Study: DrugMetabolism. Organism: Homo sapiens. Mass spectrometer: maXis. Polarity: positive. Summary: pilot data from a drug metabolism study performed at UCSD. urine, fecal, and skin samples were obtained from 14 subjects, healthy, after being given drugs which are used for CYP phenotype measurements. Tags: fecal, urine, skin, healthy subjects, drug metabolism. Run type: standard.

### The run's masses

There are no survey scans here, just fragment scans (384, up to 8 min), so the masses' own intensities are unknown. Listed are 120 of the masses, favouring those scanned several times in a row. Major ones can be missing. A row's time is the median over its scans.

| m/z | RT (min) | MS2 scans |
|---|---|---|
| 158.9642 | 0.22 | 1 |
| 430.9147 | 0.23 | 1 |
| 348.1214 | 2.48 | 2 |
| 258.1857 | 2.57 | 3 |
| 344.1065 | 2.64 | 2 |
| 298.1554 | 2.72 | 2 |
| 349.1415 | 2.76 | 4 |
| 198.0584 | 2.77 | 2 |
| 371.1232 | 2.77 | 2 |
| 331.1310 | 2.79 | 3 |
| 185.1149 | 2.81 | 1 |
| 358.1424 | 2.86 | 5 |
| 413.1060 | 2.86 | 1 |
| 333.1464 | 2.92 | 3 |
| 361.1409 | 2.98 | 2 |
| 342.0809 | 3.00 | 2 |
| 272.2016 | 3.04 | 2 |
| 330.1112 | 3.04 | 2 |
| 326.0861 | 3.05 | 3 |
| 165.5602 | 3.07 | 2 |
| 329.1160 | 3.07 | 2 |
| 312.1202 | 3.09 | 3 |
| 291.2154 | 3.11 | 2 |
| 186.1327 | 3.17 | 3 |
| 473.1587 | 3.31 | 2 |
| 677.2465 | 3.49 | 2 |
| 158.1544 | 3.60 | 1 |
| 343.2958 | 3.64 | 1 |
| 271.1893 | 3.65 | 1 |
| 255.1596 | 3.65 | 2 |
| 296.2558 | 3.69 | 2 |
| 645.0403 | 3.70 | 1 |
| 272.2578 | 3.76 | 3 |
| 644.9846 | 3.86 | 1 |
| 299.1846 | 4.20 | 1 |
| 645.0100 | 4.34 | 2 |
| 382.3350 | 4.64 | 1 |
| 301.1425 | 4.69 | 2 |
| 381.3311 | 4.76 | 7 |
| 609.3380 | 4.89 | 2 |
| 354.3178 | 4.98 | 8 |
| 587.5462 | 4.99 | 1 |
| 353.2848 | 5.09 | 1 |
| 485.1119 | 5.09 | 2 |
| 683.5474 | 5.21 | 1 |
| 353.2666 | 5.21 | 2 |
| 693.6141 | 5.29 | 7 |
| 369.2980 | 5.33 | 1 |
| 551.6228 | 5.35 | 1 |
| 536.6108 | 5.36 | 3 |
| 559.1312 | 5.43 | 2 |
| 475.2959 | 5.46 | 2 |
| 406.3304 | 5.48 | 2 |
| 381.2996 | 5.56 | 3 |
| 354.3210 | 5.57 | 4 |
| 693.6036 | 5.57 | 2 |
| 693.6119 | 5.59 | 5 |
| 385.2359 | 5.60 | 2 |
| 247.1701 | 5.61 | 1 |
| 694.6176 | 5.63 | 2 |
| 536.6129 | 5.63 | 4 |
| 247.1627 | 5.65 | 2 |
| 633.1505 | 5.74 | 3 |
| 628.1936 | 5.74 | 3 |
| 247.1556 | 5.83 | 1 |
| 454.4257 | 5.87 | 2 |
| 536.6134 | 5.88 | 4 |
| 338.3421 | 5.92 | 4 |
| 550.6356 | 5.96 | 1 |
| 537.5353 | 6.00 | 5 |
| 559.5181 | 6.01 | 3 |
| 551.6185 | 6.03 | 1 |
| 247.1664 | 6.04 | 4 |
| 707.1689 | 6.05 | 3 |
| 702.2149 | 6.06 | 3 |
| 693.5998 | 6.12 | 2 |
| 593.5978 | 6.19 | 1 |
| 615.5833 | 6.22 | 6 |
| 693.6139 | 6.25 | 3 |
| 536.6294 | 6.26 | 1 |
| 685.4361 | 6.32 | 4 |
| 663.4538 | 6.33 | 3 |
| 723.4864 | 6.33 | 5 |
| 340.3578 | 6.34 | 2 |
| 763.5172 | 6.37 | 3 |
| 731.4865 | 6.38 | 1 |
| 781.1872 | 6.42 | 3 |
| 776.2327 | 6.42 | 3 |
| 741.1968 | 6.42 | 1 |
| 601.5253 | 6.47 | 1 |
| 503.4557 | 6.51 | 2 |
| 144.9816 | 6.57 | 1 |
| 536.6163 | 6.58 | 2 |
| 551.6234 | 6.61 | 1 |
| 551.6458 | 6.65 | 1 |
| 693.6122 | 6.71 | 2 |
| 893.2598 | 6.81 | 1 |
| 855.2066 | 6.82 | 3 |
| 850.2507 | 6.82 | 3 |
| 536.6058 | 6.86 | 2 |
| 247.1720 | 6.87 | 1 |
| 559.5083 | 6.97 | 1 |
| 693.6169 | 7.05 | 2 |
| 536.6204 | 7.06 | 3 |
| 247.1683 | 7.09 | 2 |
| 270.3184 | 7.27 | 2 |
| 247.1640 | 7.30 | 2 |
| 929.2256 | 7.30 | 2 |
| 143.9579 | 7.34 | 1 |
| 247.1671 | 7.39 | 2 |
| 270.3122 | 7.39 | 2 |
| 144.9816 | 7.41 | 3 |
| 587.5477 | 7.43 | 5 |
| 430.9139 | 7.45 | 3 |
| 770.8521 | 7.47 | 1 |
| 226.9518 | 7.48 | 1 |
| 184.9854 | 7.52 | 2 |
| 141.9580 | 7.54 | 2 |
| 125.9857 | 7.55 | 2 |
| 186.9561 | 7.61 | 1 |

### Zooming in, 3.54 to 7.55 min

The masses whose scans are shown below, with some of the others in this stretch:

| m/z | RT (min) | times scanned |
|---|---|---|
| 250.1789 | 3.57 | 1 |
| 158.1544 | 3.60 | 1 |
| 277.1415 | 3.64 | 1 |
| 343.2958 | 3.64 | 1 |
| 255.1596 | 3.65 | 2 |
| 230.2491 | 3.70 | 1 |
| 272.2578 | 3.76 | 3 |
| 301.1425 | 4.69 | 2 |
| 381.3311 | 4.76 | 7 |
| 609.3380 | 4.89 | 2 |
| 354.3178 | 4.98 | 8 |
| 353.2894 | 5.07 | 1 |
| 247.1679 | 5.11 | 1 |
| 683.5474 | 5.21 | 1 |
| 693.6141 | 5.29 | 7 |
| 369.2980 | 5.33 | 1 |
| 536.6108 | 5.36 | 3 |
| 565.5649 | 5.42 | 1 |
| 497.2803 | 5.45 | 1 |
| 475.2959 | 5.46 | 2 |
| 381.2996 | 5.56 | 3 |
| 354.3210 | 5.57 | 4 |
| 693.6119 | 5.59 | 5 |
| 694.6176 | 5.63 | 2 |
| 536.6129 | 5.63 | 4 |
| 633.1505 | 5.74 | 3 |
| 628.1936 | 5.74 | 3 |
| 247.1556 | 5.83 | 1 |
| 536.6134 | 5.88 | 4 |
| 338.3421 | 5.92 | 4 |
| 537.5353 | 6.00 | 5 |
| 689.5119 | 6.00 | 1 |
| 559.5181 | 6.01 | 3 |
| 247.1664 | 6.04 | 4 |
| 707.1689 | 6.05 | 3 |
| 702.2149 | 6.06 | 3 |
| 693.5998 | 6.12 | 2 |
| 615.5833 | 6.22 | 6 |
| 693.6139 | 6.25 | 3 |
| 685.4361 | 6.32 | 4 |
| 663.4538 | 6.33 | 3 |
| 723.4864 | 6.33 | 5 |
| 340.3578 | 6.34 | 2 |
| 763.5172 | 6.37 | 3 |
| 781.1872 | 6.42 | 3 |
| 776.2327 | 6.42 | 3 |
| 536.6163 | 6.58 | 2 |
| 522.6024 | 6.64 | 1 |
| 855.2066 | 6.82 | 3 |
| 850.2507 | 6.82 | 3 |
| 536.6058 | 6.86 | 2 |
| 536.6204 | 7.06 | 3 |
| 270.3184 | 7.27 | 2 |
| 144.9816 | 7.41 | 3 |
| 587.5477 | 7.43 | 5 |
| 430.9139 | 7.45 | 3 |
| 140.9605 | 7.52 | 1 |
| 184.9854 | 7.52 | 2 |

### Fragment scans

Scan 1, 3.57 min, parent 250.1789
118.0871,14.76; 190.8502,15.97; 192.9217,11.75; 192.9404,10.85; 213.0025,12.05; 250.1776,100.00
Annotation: Tentative composition C15H24NO2+.

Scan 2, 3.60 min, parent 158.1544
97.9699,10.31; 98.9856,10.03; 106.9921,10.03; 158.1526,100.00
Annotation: Tentative composition C9H20NO+. This scan alone may not settle the call.

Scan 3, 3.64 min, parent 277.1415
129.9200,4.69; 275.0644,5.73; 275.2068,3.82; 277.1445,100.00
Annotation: Tentative composition C16H21O4+. This scan alone may not settle the call.

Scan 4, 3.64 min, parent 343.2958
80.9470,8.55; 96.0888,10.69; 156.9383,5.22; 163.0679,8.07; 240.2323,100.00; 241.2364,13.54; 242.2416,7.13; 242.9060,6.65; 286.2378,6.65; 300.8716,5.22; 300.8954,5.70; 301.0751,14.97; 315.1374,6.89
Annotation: Tentative composition C19H39N2O3+. Likely class: Carboxylic acids and derivatives.
Peak assignments:
- 286.2378 C16H32NO3+ loss of C3H7N
- 240.2323 C15H30NO+

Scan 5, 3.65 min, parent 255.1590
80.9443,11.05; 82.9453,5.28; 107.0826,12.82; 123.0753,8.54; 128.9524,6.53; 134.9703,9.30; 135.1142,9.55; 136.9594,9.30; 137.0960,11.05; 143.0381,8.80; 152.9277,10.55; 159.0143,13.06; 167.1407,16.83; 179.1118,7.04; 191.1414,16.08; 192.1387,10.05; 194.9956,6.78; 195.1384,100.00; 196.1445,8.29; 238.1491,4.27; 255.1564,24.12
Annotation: C14H23O4+; most likely C14H22O4 as [M+H]+. No structure assigned. This scan alone may not settle the call.
Peak assignments:
- 255.1564 C14H23O4+ precursor
- 195.1384 C12H19O2+ loss of C2H4O2
- 191.1414 C13H19O+ loss of CH2O2 + H2O
- 167.1407 C11H19O+ loss of C3H4O3
- 137.0960 C9H13O+

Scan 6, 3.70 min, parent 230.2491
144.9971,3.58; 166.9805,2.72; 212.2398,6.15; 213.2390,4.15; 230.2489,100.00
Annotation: Tentative composition C14H32NO+. This scan alone may not settle the call.

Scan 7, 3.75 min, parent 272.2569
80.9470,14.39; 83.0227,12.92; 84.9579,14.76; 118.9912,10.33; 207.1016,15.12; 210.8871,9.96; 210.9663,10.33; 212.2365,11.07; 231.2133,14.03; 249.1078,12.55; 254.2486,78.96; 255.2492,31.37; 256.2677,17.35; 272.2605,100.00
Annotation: Losses from the precursor: C2H4O2 to 212.2365.

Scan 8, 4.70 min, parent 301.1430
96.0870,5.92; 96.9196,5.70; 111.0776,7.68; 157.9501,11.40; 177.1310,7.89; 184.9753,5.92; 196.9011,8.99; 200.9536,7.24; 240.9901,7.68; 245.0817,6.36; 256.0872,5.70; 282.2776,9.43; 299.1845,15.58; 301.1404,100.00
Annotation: Tentative composition C16H22NaO4+. This scan alone may not settle the call.

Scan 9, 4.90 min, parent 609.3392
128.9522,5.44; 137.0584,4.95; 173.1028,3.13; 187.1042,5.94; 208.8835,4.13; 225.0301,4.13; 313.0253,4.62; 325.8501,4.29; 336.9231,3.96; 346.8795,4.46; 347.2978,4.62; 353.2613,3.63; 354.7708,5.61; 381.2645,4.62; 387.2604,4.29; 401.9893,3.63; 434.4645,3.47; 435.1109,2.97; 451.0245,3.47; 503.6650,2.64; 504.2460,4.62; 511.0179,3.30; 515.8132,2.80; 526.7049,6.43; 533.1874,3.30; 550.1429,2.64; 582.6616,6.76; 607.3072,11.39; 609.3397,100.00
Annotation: Tentative composition C34H50NaO8+. Another ion of the same compound would help confirm this.

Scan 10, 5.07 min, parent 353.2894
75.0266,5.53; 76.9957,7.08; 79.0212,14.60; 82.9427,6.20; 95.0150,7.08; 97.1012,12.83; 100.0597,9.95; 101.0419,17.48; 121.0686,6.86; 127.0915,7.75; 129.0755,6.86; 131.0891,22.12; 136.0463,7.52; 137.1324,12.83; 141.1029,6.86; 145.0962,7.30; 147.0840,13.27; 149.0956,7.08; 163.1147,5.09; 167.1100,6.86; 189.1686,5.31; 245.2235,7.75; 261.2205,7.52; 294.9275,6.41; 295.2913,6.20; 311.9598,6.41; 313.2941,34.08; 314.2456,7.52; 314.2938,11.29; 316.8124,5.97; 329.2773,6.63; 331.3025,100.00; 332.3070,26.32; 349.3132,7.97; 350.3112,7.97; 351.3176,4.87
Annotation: Low-mass fragments fit 141.1029 C7H13N2O+, 137.1324 C10H17+, 97.1012 C7H13+.

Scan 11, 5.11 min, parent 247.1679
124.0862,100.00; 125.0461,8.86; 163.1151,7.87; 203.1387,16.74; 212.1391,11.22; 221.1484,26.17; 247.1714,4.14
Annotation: Tentative composition C12H19N6+. This scan alone may not settle the call.
Peak assignments:
- 221.1484 C10H17N6+ loss of C2H2
- 124.0862 C6H10N3+

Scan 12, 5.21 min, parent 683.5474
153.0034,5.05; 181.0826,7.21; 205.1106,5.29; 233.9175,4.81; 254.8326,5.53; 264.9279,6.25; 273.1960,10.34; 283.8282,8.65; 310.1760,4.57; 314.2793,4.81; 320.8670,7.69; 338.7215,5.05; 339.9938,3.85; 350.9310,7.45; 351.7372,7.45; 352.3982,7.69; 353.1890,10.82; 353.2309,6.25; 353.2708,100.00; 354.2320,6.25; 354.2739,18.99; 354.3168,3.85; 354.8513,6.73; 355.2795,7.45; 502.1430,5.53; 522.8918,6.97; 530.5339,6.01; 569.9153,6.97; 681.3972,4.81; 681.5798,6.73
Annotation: Tentative composition C38H76NaO8+. This scan alone may not settle the call.
Peak assignments:
- 353.2708 C21H37O4+
- 181.0826 C8H14NaO3+

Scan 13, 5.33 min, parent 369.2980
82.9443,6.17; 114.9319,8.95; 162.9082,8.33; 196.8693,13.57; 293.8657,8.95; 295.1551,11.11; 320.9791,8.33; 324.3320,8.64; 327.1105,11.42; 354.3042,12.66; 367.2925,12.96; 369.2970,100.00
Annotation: Tentative composition C20H42NaO4+. Another ion of the same compound would help confirm this.

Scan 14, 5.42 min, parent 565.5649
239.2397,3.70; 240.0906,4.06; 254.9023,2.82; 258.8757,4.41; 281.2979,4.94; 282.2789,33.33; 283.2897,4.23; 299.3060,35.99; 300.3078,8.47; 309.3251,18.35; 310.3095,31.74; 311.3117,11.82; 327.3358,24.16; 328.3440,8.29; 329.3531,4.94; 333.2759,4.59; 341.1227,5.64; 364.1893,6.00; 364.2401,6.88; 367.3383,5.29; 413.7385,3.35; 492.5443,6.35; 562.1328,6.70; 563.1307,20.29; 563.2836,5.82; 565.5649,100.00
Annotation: Tentative composition C36H73N2O2+.
Structure candidates for C36H72N2O2 [M+H]+, most likely first:
- N-[2-(hexadecanoylamino)ethyl]octadecanamide, CCCCCCCCCCCCCCCCCC(=O)NCCNC(=O)CCCCCCCCCCCCCCC: 39%
- N-[4-(hexadecanoylamino)butyl]hexadecanamide, CCCCCCCCCCCCCCCC(=O)NCCCCNC(=O)CCCCCCCCCCCCCCC: 5%
- not listed: 56%
Peak assignments:
- 565.5649 C36H73N2O2+ precursor
- 492.5443 C34H70N+ loss of C2H3NO2
- 329.3531 C20H45N2O+
- 327.3358 C20H43N2O+
- 310.3095 C20H40NO+
- 309.3251 C20H41N2+
- 299.3060 C18H39N2O+
- 282.2789 C18H36NO+

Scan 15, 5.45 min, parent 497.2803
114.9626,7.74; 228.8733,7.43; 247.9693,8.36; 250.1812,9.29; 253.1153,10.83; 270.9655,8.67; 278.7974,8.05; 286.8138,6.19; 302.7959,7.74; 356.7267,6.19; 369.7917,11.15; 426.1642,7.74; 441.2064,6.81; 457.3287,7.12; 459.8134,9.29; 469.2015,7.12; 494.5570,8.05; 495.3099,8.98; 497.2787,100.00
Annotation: Tentative composition C28H43NaO4P+. Another ion of the same compound would help confirm this.

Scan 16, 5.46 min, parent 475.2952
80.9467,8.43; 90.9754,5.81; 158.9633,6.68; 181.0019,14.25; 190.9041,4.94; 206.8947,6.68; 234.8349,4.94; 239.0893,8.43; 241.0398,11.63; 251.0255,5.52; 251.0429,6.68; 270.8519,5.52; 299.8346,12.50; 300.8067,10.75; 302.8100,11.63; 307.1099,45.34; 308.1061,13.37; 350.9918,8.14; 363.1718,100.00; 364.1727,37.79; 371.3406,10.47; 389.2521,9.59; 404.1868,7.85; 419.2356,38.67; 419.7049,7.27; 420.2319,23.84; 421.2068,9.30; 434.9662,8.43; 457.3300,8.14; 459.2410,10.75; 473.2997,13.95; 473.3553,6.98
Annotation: Tentatively bis(2,4-ditert-butylphenyl) hydrogen phosphate, CC(C)(C)c1ccc(OP(=O)(O)Oc2ccc(C(C)(C)C)cc2C(C)(C)C)c(C(C)(C)C)c1 (C28H43O4P, [M+H]+). This scan alone may not settle the call.
Structure candidates for C28H43O4P [M+H]+, most likely first:
- bis(2,4-ditert-butylphenyl) hydrogen phosphate, CC(C)(C)c1ccc(OP(=O)(O)Oc2ccc(C(C)(C)C)cc2C(C)(C)C)c(C(C)(C)C)c1: 52%
- bis(3,5-ditert-butylphenyl) hydrogen phosphate, CC(C)(C)c1cc(OP(=O)(O)Oc2cc(C(C)(C)C)cc(C(C)(C)C)c2)cc(C(C)(C)C)c1: 3%
- not listed: 45%
Peak assignments:
- 419.2356 C24H36O4P+ loss of C4H8
- 363.1718 C20H28O4P+
- 307.1099 C16H20O4P+

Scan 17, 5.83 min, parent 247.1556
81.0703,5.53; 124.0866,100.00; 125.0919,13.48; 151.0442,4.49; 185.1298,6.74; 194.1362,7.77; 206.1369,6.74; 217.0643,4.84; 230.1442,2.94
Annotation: Ranked ion formulas (unconfirmed): C12H23O5+, score 0.13. Low-mass fragments fit 81.0703 C6H9+.

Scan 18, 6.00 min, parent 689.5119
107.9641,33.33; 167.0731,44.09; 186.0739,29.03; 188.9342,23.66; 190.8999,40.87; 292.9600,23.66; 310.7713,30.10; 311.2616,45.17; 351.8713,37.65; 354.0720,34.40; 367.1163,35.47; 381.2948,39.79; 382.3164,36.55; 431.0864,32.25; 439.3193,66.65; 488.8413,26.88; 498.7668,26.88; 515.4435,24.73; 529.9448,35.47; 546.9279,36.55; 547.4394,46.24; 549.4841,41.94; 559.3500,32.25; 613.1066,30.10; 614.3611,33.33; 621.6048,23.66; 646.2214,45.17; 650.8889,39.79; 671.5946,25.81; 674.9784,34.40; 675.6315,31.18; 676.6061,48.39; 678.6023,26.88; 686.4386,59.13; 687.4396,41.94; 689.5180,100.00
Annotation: Tentative composition C36H74NaO10+. Another ion of the same compound would help confirm this. Much of the strong signal is not assigned to this ion.

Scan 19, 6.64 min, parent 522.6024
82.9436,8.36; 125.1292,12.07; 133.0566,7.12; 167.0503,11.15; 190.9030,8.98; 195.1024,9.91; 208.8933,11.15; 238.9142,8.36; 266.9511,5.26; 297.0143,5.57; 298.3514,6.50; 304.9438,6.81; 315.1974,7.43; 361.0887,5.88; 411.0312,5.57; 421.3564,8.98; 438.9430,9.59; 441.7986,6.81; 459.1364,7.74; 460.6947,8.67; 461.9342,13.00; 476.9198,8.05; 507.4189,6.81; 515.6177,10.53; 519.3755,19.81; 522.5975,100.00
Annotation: Tentative composition C36H76N+. This scan alone may not settle the call.

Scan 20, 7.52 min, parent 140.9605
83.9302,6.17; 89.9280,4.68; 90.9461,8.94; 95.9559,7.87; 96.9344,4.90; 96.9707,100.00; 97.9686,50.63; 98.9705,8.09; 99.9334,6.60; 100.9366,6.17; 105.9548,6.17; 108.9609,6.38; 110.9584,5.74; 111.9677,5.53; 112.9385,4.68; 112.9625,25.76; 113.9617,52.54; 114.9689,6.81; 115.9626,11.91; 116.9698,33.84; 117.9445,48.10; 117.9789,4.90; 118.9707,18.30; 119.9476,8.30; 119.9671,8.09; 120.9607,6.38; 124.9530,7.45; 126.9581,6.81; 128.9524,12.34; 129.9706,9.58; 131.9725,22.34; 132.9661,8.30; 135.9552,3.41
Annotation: Reads as inorganic or metal-containing ion. This scan alone may not settle the call.

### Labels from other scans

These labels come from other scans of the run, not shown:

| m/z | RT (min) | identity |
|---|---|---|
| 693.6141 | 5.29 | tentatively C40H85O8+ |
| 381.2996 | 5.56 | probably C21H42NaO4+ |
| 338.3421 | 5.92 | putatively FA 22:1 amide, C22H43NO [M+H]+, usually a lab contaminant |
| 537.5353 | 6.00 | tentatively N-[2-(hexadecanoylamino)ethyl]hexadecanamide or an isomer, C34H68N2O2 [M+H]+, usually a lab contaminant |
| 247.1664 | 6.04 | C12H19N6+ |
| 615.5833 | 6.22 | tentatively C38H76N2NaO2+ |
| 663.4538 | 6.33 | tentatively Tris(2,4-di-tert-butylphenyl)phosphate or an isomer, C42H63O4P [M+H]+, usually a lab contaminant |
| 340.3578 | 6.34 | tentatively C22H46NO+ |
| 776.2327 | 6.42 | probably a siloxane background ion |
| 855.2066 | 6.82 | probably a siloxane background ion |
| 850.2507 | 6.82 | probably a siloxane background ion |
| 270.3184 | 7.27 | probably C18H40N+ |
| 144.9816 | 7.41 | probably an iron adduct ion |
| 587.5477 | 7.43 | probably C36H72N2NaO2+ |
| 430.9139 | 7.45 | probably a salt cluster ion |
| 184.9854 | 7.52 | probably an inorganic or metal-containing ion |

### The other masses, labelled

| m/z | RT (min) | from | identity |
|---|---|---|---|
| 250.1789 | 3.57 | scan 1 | tentatively C15H24NO2+ |
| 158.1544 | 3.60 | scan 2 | tentatively C9H20NO+ |
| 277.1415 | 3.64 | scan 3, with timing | tentatively C16H21O4+, though it may just be [M+Na]+ of the molecule that gives 255.1596 (C14H22O4) |
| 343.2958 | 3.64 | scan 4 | tentatively C19H39N2O3+ |
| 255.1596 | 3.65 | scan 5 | probably C14H22O4 [M+H]+ |
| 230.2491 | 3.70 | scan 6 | tentatively C14H32NO+ |
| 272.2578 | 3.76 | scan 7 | unknown |
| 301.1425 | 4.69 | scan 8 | tentatively C16H22NaO4+ |
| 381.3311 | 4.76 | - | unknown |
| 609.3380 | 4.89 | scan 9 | tentatively C34H50NaO8+ |
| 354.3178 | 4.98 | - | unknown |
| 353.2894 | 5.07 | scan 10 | unknown |
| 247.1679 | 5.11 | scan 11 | tentatively C12H19N6+ |
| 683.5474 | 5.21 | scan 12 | tentatively C38H76NaO8+ |
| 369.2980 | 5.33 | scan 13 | tentatively C20H42NaO4+ |
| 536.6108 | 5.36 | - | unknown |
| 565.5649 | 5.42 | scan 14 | tentatively C36H73N2O2+ |
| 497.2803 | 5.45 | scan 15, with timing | probably [M+Na]+ of the molecule that gives 475.2959 (C28H43O4P), usually a lab contaminant |
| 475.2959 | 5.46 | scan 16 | tentatively bis(2,4-ditert-butylphenyl) hydrogen phosphate, C28H43O4P [M+H]+, usually a lab contaminant |
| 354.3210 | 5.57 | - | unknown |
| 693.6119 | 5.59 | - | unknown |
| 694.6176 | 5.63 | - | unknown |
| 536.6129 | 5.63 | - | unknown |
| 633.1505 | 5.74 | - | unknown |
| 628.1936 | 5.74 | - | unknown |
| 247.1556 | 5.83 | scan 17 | unknown |
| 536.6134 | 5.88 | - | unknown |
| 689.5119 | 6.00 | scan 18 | tentatively C36H74NaO10+ (the spectrum may be mixed) |
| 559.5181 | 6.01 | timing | probably [M+Na]+ of the molecule that gives 537.5353 (tentatively N-[2-(hexadecanoylamino)ethyl]hexadecanamide or an isomer), usually a lab contaminant |
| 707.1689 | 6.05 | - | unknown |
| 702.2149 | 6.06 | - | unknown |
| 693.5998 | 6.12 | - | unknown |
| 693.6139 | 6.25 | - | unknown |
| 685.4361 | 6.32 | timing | probably [M+Na]+ of the molecule that gives 663.4538 (tentatively Tris(2,4-di-tert-butylphenyl)phosphate or an isomer), usually a lab contaminant |
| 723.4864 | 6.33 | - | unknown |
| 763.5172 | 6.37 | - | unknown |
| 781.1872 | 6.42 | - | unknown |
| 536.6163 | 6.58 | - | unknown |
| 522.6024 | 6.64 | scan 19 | tentatively C36H76N+ |
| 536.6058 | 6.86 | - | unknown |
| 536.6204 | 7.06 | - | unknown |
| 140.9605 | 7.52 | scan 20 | probably an inorganic or metal-containing ion |

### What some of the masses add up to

- At 5.46 min, 2 masses probably come from one molecule, tentatively bis(2,4-ditert-butylphenyl) hydrogen phosphate (C28H43O4P), usually a lab contaminant: 475.2959 [M+H]+ and 497.2803 [M+Na]+.
- At 6.00 min, 2 masses probably come from one molecule, tentatively N-[2-(hexadecanoylamino)ethyl]hexadecanamide or an isomer (C34H68N2O2), usually a lab contaminant: 537.5353 [M+H]+ and 559.5181 [M+Na]+.
- At 6.33 min, 2 masses probably come from one molecule, tentatively Tris(2,4-di-tert-butylphenyl)phosphate or an isomer (C42H63O4P), usually a lab contaminant: 663.4538 [M+H]+ and 685.4361 [M+Na]+.